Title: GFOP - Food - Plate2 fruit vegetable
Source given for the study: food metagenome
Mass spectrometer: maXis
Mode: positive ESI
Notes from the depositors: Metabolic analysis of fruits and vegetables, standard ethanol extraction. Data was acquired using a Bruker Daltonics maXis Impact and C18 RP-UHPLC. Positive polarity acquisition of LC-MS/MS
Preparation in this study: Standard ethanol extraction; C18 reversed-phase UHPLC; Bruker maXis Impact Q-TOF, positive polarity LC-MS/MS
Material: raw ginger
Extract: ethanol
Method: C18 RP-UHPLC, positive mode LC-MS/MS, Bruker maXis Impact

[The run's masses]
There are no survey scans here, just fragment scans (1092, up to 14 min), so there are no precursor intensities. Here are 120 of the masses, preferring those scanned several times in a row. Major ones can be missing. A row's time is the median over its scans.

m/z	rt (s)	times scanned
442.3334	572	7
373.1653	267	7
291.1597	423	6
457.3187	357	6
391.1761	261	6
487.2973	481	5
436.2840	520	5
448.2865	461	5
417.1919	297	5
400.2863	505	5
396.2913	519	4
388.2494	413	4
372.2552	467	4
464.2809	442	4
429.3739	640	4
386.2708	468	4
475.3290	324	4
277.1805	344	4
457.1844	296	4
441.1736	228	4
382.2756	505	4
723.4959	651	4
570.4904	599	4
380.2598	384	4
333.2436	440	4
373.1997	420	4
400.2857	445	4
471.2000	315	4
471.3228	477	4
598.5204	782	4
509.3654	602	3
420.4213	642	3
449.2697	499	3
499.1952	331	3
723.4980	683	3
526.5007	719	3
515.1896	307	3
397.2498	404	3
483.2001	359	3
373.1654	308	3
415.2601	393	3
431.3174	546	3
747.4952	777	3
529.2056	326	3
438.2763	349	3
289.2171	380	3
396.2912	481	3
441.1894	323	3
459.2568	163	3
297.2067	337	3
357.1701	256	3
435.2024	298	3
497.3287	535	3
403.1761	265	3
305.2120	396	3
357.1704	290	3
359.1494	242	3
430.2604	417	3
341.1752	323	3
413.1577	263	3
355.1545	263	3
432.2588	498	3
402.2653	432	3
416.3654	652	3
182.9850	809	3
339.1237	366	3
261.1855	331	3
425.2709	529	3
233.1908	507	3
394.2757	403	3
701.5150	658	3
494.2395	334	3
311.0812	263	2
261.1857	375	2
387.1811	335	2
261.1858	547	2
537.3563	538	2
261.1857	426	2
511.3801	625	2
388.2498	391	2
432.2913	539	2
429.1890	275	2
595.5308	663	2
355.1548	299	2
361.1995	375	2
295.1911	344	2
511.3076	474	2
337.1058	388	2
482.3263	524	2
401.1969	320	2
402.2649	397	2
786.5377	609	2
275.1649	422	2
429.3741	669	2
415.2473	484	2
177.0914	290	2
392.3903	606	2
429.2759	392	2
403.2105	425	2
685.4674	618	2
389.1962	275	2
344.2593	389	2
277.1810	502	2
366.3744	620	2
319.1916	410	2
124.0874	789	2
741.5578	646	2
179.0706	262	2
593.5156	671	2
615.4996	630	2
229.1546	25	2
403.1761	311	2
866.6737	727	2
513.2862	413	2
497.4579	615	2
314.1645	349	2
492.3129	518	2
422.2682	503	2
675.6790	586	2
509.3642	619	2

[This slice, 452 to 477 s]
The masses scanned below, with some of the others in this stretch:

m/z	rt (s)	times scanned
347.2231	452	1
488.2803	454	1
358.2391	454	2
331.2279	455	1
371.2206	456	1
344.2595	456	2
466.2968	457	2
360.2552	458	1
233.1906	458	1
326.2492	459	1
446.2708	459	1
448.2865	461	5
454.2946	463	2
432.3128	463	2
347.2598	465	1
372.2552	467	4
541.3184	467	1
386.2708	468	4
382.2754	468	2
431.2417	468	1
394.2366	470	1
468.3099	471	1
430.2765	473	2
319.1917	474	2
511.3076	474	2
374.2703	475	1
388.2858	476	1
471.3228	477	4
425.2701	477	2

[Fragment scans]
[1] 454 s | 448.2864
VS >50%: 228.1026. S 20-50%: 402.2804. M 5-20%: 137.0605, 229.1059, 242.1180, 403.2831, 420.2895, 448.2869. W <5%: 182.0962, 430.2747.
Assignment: Ion formula probably C29H38NO3+.
Peak formulas, by exact mass:
  m/z 182.0962 C13H12N+
  m/z 228.1026 C14H14NO2+
  m/z 242.1180 C15H16NO2+
  m/z 402.2804 C28H36NO+ (CH2O2 lost)
  m/z 420.2895 C28H38NO2+ (CO lost)
  m/z 430.2747 C29H36NO2+ (H2O lost)
  m/z 448.2869 C29H38NO3+ precursor

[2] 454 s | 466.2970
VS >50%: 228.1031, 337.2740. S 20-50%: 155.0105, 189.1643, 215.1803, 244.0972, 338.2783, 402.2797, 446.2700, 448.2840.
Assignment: Ion formula probably C29H40NO4+.
Ranked candidates for C29H39NO4 [M+H]+:
  Iso-16-deethylindanomycin, CCC(=CC=CC1C=CC2CCCC2C1C(=O)c1ccc[nH]1)C1OC(C(C)C(=O)O)CCC1C, p=15%
  something else, p=85%
Peak formulas, by exact mass:
  m/z 189.1643 C14H21+
  m/z 215.1803 C16H23+
  m/z 228.1031 C14H14NO2+
  m/z 244.0972 C14H14NO3+
  m/z 402.2797 C28H36NO+ (CH2O2 + H2O lost)
  m/z 448.2840 C29H38NO3+ (H2O lost)

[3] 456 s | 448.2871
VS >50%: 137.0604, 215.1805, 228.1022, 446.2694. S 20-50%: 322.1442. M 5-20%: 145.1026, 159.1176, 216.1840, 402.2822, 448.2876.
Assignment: Ion formula probably C29H38NO3+. This ion alone may not settle the call.
Peak formulas, by exact mass:
  m/z 159.1176 C12H15+
  m/z 215.1805 C16H23+
  m/z 228.1022 C14H14NO2+
  m/z 322.1442 C20H20NO3+
  m/z 448.2876 C29H38NO3+ precursor

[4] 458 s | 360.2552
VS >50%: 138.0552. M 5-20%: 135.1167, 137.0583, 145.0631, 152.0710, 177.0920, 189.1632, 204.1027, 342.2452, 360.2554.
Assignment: Ion formula probably C22H34NO3+.
Peak formulas, by exact mass:
  m/z 135.1167 C10H15+
  m/z 138.0552 C7H8NO2+
  m/z 152.0710 C8H10NO2+
  m/z 177.0920 C11H13O2+
  m/z 204.1027 C12H14NO2+
  m/z 342.2452 C22H32NO2+ (H2O lost)

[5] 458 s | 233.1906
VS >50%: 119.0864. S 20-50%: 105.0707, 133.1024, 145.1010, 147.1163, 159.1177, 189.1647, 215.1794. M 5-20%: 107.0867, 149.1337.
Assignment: The ion is C16H25O+.
Peak formulas, by exact mass:
  m/z 105.0707 C8H9+
  m/z 107.0867 C8H11+
  m/z 119.0864 C9H11+
  m/z 133.1024 C10H13+
  m/z 145.1010 C11H13+ (C5H12O lost)
  m/z 147.1163 C11H15+ (C5H10O lost)
  m/z 149.1337 C11H17+ (C5H8O lost)
  m/z 159.1177 C12H15+ (C4H10O lost)
  m/z 189.1647 C14H21+ (C2H4O lost)
  m/z 215.1794 C16H23+ (H2O lost)

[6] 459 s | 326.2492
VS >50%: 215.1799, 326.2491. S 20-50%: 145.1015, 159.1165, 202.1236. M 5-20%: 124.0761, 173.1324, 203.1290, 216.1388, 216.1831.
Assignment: The ion is C22H32NO+. This ion alone may not settle the call.
Peak formulas, by exact mass:
  m/z 124.0761 C7H10NO+
  m/z 145.1015 C11H13+
  m/z 159.1165 C12H15+
  m/z 173.1324 C13H17+
  m/z 202.1236 C13H16NO+
  m/z 215.1799 C16H23+
  m/z 216.1388 C14H18NO+
  m/z 326.2491 C22H32NO+ precursor

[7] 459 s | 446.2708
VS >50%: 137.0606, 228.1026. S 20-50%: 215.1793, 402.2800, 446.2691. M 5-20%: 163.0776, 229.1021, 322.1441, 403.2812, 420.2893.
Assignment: Ion formula probably C29H36NO3+.
Peak formulas, by exact mass:
  m/z 215.1793 C16H23+
  m/z 228.1026 C14H14NO2+
  m/z 229.1021 C18H13+
  m/z 322.1441 C20H20NO3+
  m/z 402.2800 C28H36NO+ (CO2 lost)
  m/z 446.2691 C29H36NO3+ precursor

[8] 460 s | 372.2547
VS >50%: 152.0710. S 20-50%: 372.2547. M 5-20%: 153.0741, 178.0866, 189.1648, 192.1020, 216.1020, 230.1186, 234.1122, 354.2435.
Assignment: Likely formula C23H33NO3 ([M+H]+, ion C23H34NO3+).
Peak formulas, by exact mass:
  m/z 152.0710 C8H10NO2+
  m/z 178.0866 C10H12NO2+
  m/z 189.1648 C14H21+
  m/z 192.1020 C11H14NO2+
  m/z 216.1020 C13H14NO2+
  m/z 230.1186 C14H16NO2+
  m/z 234.1122 C13H16NO3+
  m/z 354.2435 C23H32NO2+ (H2O lost)
  m/z 372.2547 C23H34NO3+ precursor

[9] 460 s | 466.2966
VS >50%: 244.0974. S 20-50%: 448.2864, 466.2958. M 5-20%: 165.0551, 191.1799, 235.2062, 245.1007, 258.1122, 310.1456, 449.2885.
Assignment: Ion formula probably C29H40NO4+.
Peak formulas, by exact mass:
  m/z 165.0551 C9H9O3+
  m/z 191.1799 C14H23+
  m/z 235.2062 C16H27O+
  m/z 244.0974 C14H14NO3+
  m/z 258.1122 C15H16NO3+
  m/z 310.1456 C19H20NO3+
  m/z 448.2864 C29H38NO3+ (H2O lost)
  m/z 466.2958 C29H40NO4+ precursor

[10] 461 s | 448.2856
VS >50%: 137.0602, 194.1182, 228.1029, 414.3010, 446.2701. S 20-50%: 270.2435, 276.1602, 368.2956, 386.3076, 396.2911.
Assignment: Ion formula probably C29H38NO3+. This ion alone may not settle the call.

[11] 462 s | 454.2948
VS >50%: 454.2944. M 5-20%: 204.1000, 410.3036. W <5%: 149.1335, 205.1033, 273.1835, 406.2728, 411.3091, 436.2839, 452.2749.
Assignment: Likely formula C26H41NO4 ([M+Na]+, ion C26H41NNaO4+).
Peak formulas, by exact mass:
  m/z 149.1335 C11H17+
  m/z 204.1000 C10H15NNaO2+
  m/z 273.1835 C16H26NaO2+
  m/z 406.2728 C25H37NNaO2+ (CH4O2 lost)
  m/z 410.3036 C25H41NNaO2+ (CO2 lost)
  m/z 436.2839 C26H39NNaO3+ (H2O lost)
  m/z 454.2944 C26H41NNaO4+ precursor

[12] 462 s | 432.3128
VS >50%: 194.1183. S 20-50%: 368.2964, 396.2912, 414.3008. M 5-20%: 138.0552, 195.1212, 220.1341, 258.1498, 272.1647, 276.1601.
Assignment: Comes out with scan 11, and the two masses fit one molecule, C26H41NO4, as [M+Na]+ there and [M+H]+ here. That would make the ion C26H42NO4+.
Peak formulas, by exact mass:
  m/z 138.0552 C7H8NO2+
  m/z 194.1183 C11H16NO2+
  m/z 220.1341 C13H18NO2+
  m/z 258.1498 C16H20NO2+
  m/z 272.1647 C17H22NO2+
  m/z 276.1601 C16H22NO3+
  m/z 368.2964 C25H38NO+ (CH2O2 + H2O lost)
  m/z 396.2912 C26H38NO2+ (2 H2O lost)
  m/z 414.3008 C26H40NO3+ (H2O lost)

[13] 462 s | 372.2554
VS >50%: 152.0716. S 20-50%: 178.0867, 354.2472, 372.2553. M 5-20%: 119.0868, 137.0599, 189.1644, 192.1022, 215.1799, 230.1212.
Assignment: Likely formula C23H33NO3 ([M+H]+, ion C23H34NO3+).
Peak formulas, by exact mass:
  m/z 119.0868 C9H11+
  m/z 152.0716 C8H10NO2+
  m/z 178.0867 C10H12NO2+
  m/z 189.1644 C14H21+
  m/z 192.1022 C11H14NO2+
  m/z 215.1799 C16H23+
  m/z 372.2553 C23H34NO3+ precursor

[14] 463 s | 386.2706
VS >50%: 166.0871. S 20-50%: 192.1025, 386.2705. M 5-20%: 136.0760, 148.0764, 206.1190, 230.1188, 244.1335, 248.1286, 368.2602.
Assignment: Likely formula C24H35NO3 ([M+H]+, ion C24H36NO3+).
Peak formulas, by exact mass:
  m/z 136.0760 C8H10NO+
  m/z 148.0764 C9H10NO+
  m/z 166.0871 C9H12NO2+
  m/z 192.1025 C11H14NO2+
  m/z 206.1190 C12H16NO2+
  m/z 230.1188 C14H16NO2+
  m/z 244.1335 C15H18NO2+
  m/z 248.1286 C14H18NO3+
  m/z 368.2602 C24H34NO2+ (H2O lost)
  m/z 386.2705 C24H36NO3+ precursor

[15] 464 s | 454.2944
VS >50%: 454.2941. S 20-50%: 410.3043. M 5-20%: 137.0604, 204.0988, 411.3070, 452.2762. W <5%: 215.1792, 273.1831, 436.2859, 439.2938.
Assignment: Likely formula C26H41NO4 ([M+Na]+, ion C26H41NNaO4+). This ion alone may not settle the call.
Peak formulas, by exact mass:
  m/z 215.1792 C16H23+
  m/z 273.1831 C16H26NaO2+
  m/z 410.3043 C25H41NNaO2+ (CO2 lost)
  m/z 454.2941 C26H41NNaO4+ precursor

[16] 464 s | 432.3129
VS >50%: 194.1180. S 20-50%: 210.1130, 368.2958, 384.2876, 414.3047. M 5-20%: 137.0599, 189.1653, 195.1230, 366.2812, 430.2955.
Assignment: Elutes with scan 11, and the two masses fit one molecule, C26H41NO4, as [M+Na]+ there and [M+H]+ here. So this ion is probably C26H42NO4+.
Peak formulas, by exact mass:
  m/z 194.1180 C11H16NO2+
  m/z 210.1130 C11H16NO3+
  m/z 366.2812 C25H36NO+
  m/z 368.2958 C25H38NO+ (CH2O2 + H2O lost)

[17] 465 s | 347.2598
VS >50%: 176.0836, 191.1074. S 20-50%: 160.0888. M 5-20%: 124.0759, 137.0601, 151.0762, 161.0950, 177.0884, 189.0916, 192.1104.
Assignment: [M+H-H2O]+ of C22H36O4; a weak lead is Methyl-10-gingerol, CCCCCCCCCC(O)CC(=O)CCc1ccc(OC)c(OC)c1 or something close to it.
Ranked candidates:
  Methyl-10-gingerol, CCCCCCCCCC(O)CC(=O)CCc1ccc(OC)c(OC)c1 as [M+H-H2O]+, p=40%
  1-(3,4-dimethoxyphenyl)tetradec-4-en-6-one, CCCCCCCCC(=O)C=CCCCc1ccc(OC)c(OC)c1 as [M+H]+, p=3%
  something else, p=57%
Peak formulas, by exact mass:
  m/z 151.0762 C9H11O2+
  m/z 160.0888 C11H12O+•
  m/z 176.0836 C11H12O2+•
  m/z 189.0916 C12H13O2+
  m/z 191.1074 C12H15O2+

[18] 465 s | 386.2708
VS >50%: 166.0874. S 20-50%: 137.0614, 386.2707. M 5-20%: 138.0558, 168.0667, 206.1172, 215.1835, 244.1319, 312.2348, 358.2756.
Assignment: Likely formula C24H35NO3 ([M+H]+, ion C24H36NO3+).
Peak formulas, by exact mass:
  m/z 138.0558 C7H8NO2+
  m/z 166.0874 C9H12NO2+
  m/z 168.0667 C8H10NO3+
  m/z 206.1172 C12H16NO2+
  m/z 358.2756 C23H36NO2+ (CO lost)
  m/z 386.2707 C24H36NO3+ precursor

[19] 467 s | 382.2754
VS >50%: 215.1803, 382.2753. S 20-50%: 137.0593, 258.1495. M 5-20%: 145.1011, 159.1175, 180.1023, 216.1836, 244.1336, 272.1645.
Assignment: Ion formula probably C25H36NO2+.
Peak formulas, by exact mass:
  m/z 145.1011 C11H13+
  m/z 159.1175 C12H15+
  m/z 180.1023 C10H14NO2+
  m/z 215.1803 C16H23+
  m/z 244.1336 C15H18NO2+
  m/z 258.1495 C16H20NO2+
  m/z 272.1645 C17H22NO2+
  m/z 382.2753 C25H36NO2+ precursor

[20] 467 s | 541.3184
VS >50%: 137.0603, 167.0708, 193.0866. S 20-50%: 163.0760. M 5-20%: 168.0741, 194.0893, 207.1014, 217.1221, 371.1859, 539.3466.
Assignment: The ion is C32H45O7+.
Peak formulas, by exact mass:
  m/z 163.0760 C10H11O2+
  m/z 167.0708 C9H11O3+
  m/z 193.0866 C11H13O3+
  m/z 207.1014 C12H15O3+
  m/z 217.1221 C14H17O2+
  m/z 371.1859 C22H27O5+

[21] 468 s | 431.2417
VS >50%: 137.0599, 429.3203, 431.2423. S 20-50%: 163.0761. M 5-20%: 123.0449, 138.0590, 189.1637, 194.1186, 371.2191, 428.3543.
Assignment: The ion is C23H36NaO6+.

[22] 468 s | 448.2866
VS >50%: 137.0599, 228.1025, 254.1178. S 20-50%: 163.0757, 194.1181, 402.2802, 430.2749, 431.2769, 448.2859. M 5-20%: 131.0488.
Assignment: Ion formula probably C29H38NO3+.
Peak formulas, by exact mass:
  m/z 131.0488 C9H7O+
  m/z 163.0757 C10H11O2+
  m/z 194.1181 C11H16NO2+
  m/z 228.1025 C14H14NO2+
  m/z 254.1178 C16H16NO2+
  m/z 402.2802 C28H36NO+ (CH2O2 lost)
  m/z 430.2749 C29H36NO2+ (H2O lost)
  m/z 448.2859 C29H38NO3+ precursor

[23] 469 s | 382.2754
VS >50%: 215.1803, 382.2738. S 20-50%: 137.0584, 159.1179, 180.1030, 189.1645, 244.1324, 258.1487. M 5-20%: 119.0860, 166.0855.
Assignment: Ion formula probably C25H36NO2+.
Peak formulas, by exact mass:
  m/z 119.0860 C9H11+
  m/z 159.1179 C12H15+
  m/z 180.1030 C10H14NO2+
  m/z 189.1645 C14H21+
  m/z 215.1803 C16H23+
  m/z 258.1487 C16H20NO2+
  m/z 382.2738 C25H36NO2+ precursor

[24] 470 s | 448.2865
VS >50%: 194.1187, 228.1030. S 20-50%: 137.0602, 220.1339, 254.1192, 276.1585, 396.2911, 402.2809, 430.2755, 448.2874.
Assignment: Ion formula probably C29H38NO3+.
Peak formulas, by exact mass:
  m/z 194.1187 C11H16NO2+
  m/z 220.1339 C13H18NO2+
  m/z 228.1030 C14H14NO2+
  m/z 254.1192 C16H16NO2+
  m/z 402.2809 C28H36NO+ (CH2O2 lost)
  m/z 430.2755 C29H36NO2+ (H2O lost)
  m/z 448.2874 C29H38NO3+ precursor

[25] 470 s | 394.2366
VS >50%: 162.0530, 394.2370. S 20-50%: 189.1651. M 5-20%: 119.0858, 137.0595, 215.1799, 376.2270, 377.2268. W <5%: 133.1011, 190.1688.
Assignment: Elutes with scan 8, and the two masses fit one molecule, C23H33NO3, as [M+H]+ there and [M+Na]+ here. The ion is then C23H33NNaO3+.
Peak formulas, by exact mass:
  m/z 119.0858 C9H11+
  m/z 133.1011 C10H13+
  m/z 162.0530 C7H9NNaO2+
  m/z 189.1651 C14H21+
  m/z 215.1799 C16H23+
  m/z 376.2270 C23H31NNaO2+ (H2O lost)
  m/z 394.2370 C23H33NNaO3+ precursor

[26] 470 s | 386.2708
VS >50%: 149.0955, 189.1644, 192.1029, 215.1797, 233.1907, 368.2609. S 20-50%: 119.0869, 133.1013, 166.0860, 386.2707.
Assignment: The ion is C24H36NO3+.
Peak formulas, by exact mass:
  m/z 119.0869 C9H11+
  m/z 133.1013 C10H13+
  m/z 166.0860 C9H12NO2+
  m/z 189.1644 C14H21+
  m/z 192.1029 C11H14NO2+
  m/z 215.1797 C16H23+
  m/z 233.1907 C16H25O+
  m/z 368.2609 C24H34NO2+ (H2O lost)
  m/z 386.2707 C24H36NO3+ precursor

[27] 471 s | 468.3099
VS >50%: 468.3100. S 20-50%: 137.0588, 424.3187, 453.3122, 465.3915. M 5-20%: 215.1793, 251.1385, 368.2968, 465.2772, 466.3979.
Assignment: Mass differences fit CO2 to 424.3187.

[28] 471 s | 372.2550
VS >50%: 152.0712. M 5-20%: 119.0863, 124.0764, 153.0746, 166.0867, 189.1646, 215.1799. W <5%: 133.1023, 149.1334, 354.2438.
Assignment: Likely formula C23H33NO3 ([M+H]+, ion C23H34NO3+).
Peak formulas, by exact mass:
  m/z 119.0863 C9H11+
  m/z 124.0764 C7H10NO+
  m/z 152.0712 C8H10NO2+
  m/z 166.0867 C9H12NO2+
  m/z 189.1646 C14H21+
  m/z 215.1799 C16H23+

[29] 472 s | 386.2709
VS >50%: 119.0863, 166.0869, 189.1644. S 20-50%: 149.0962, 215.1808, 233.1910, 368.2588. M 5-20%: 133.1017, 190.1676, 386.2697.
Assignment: The ion is C24H36NO3+.
Peak formulas, by exact mass:
  m/z 119.0863 C9H11+
  m/z 133.1017 C10H13+
  m/z 149.0962 C10H13O+
  m/z 166.0869 C9H12NO2+
  m/z 189.1644 C14H21+
  m/z 215.1808 C16H23+
  m/z 233.1910 C16H25O+
  m/z 368.2588 C24H34NO2+ (H2O lost)
  m/z 386.2697 C24H36NO3+ precursor

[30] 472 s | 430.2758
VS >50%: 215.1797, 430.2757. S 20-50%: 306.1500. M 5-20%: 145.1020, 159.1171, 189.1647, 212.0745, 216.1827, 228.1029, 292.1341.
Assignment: By mass alone: 159.1171 C12H15+, 145.1020 C11H13+.

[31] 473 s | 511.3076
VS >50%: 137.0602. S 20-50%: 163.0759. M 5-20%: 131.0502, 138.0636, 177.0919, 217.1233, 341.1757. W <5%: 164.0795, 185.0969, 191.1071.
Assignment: The ion is C31H43O6+. Likely class: Diarylheptanoids.
Peak formulas, by exact mass:
  m/z 131.0502 C9H7O+
  m/z 163.0759 C10H11O2+
  m/z 177.0919 C11H13O2+
  m/z 185.0969 C13H13O+
  m/z 217.1233 C14H17O2+
  m/z 341.1757 C21H25O4+

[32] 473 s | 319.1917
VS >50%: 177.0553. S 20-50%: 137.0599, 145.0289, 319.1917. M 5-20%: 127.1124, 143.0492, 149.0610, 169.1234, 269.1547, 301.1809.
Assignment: The ion is C19H27O4+.
Peak formulas, by exact mass:
  m/z 127.1124 C8H15O+
  m/z 143.0492 C10H7O+
  m/z 145.0289 C9H5O2+
  m/z 149.0610 C9H9O2+
  m/z 169.1234 C10H17O2+
  m/z 177.0553 C10H9O3+
  m/z 269.1547 C18H21O2+
  m/z 301.1809 C19H25O3+ (H2O lost)
  m/z 319.1917 C19H27O4+ precursor

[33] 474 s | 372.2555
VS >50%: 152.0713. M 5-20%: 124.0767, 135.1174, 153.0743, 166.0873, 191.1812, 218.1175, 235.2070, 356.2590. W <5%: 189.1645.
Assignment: Likely formula C23H33NO3 ([M+H]+, ion C23H34NO3+).
Peak formulas, by exact mass:
  m/z 124.0767 C7H10NO+
  m/z 135.1174 C10H15+
  m/z 152.0713 C8H10NO2+
  m/z 166.0873 C9H12NO2+
  m/z 189.1645 C14H21+
  m/z 218.1175 C13H16NO2+
  m/z 235.2070 C16H27O+

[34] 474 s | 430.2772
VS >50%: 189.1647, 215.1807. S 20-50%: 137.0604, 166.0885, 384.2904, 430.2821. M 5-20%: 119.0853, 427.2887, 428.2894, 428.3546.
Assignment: By mass alone: 119.0853 C9H11+.

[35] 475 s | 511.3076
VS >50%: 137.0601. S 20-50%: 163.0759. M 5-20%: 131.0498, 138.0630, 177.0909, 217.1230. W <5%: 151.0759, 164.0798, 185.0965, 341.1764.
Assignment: The ion is C31H43O6+. Likely class: Diarylheptanoids.
Peak formulas, by exact mass:
  m/z 131.0498 C9H7O+
  m/z 151.0759 C9H11O2+
  m/z 163.0759 C10H11O2+
  m/z 177.0909 C11H13O2+
  m/z 217.1230 C14H17O2+
  m/z 341.1764 C21H25O4+

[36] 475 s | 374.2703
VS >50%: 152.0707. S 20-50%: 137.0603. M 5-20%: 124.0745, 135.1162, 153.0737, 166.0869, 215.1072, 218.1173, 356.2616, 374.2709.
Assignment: Likely formula C23H35NO3 ([M+H]+, ion C23H36NO3+).
Peak formulas, by exact mass:
  m/z 152.0707 C8H10NO2+
  m/z 166.0869 C9H12NO2+
  m/z 215.1072 C14H15O2+
  m/z 218.1173 C13H16NO2+
  m/z 374.2709 C23H36NO3+ precursor

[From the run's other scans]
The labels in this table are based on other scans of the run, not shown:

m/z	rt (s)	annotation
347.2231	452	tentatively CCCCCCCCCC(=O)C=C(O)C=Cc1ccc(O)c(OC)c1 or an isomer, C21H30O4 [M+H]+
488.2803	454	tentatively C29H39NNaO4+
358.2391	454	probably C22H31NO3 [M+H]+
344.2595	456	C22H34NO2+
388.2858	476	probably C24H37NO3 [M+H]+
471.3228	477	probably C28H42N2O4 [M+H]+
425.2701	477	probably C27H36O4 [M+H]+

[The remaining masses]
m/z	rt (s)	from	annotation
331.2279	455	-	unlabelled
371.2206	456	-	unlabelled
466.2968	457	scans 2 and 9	tentatively C29H40NO4+
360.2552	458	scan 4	tentatively C22H34NO3+
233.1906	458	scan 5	C16H25O+
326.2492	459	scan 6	probably C22H32NO+
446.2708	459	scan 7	tentatively C29H36NO3+
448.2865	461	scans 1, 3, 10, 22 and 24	tentatively C29H38NO3+
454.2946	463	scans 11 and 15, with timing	probably [M+Na]+ of the molecule that gives 432.3128 (C26H41NO4)
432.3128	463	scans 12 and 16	probably C26H41NO4 [M+H]+
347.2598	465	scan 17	tentatively Methyl-10-gingerol or an isomer, C22H36O4 [M+H-H2O]+
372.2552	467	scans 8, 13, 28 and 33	probably C23H33NO3 [M+H]+
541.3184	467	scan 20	C32H45O7+
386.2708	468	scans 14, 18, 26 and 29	probably C24H35NO3 [M+H]+
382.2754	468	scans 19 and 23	tentatively C25H36NO2+
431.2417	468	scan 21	probably C23H36NaO6+
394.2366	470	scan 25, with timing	probably [M+Na]+ of the molecule that gives 372.2552 (C23H33NO3)
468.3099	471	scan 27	unlabelled
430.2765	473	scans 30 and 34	unlabelled
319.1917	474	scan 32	C19H27O4+
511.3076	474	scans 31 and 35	C31H43O6+
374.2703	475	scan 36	probably C23H35NO3 [M+H]+

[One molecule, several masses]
- At 463 s, 2 masses probably come from one molecule, C26H41NO4: 432.3128 [M+H]+ and 454.2946 [M+Na]+.
- At 467 s, 2 masses probably come from one molecule, C23H33NO3: 372.2552 [M+H]+ and 394.2366 [M+Na]+.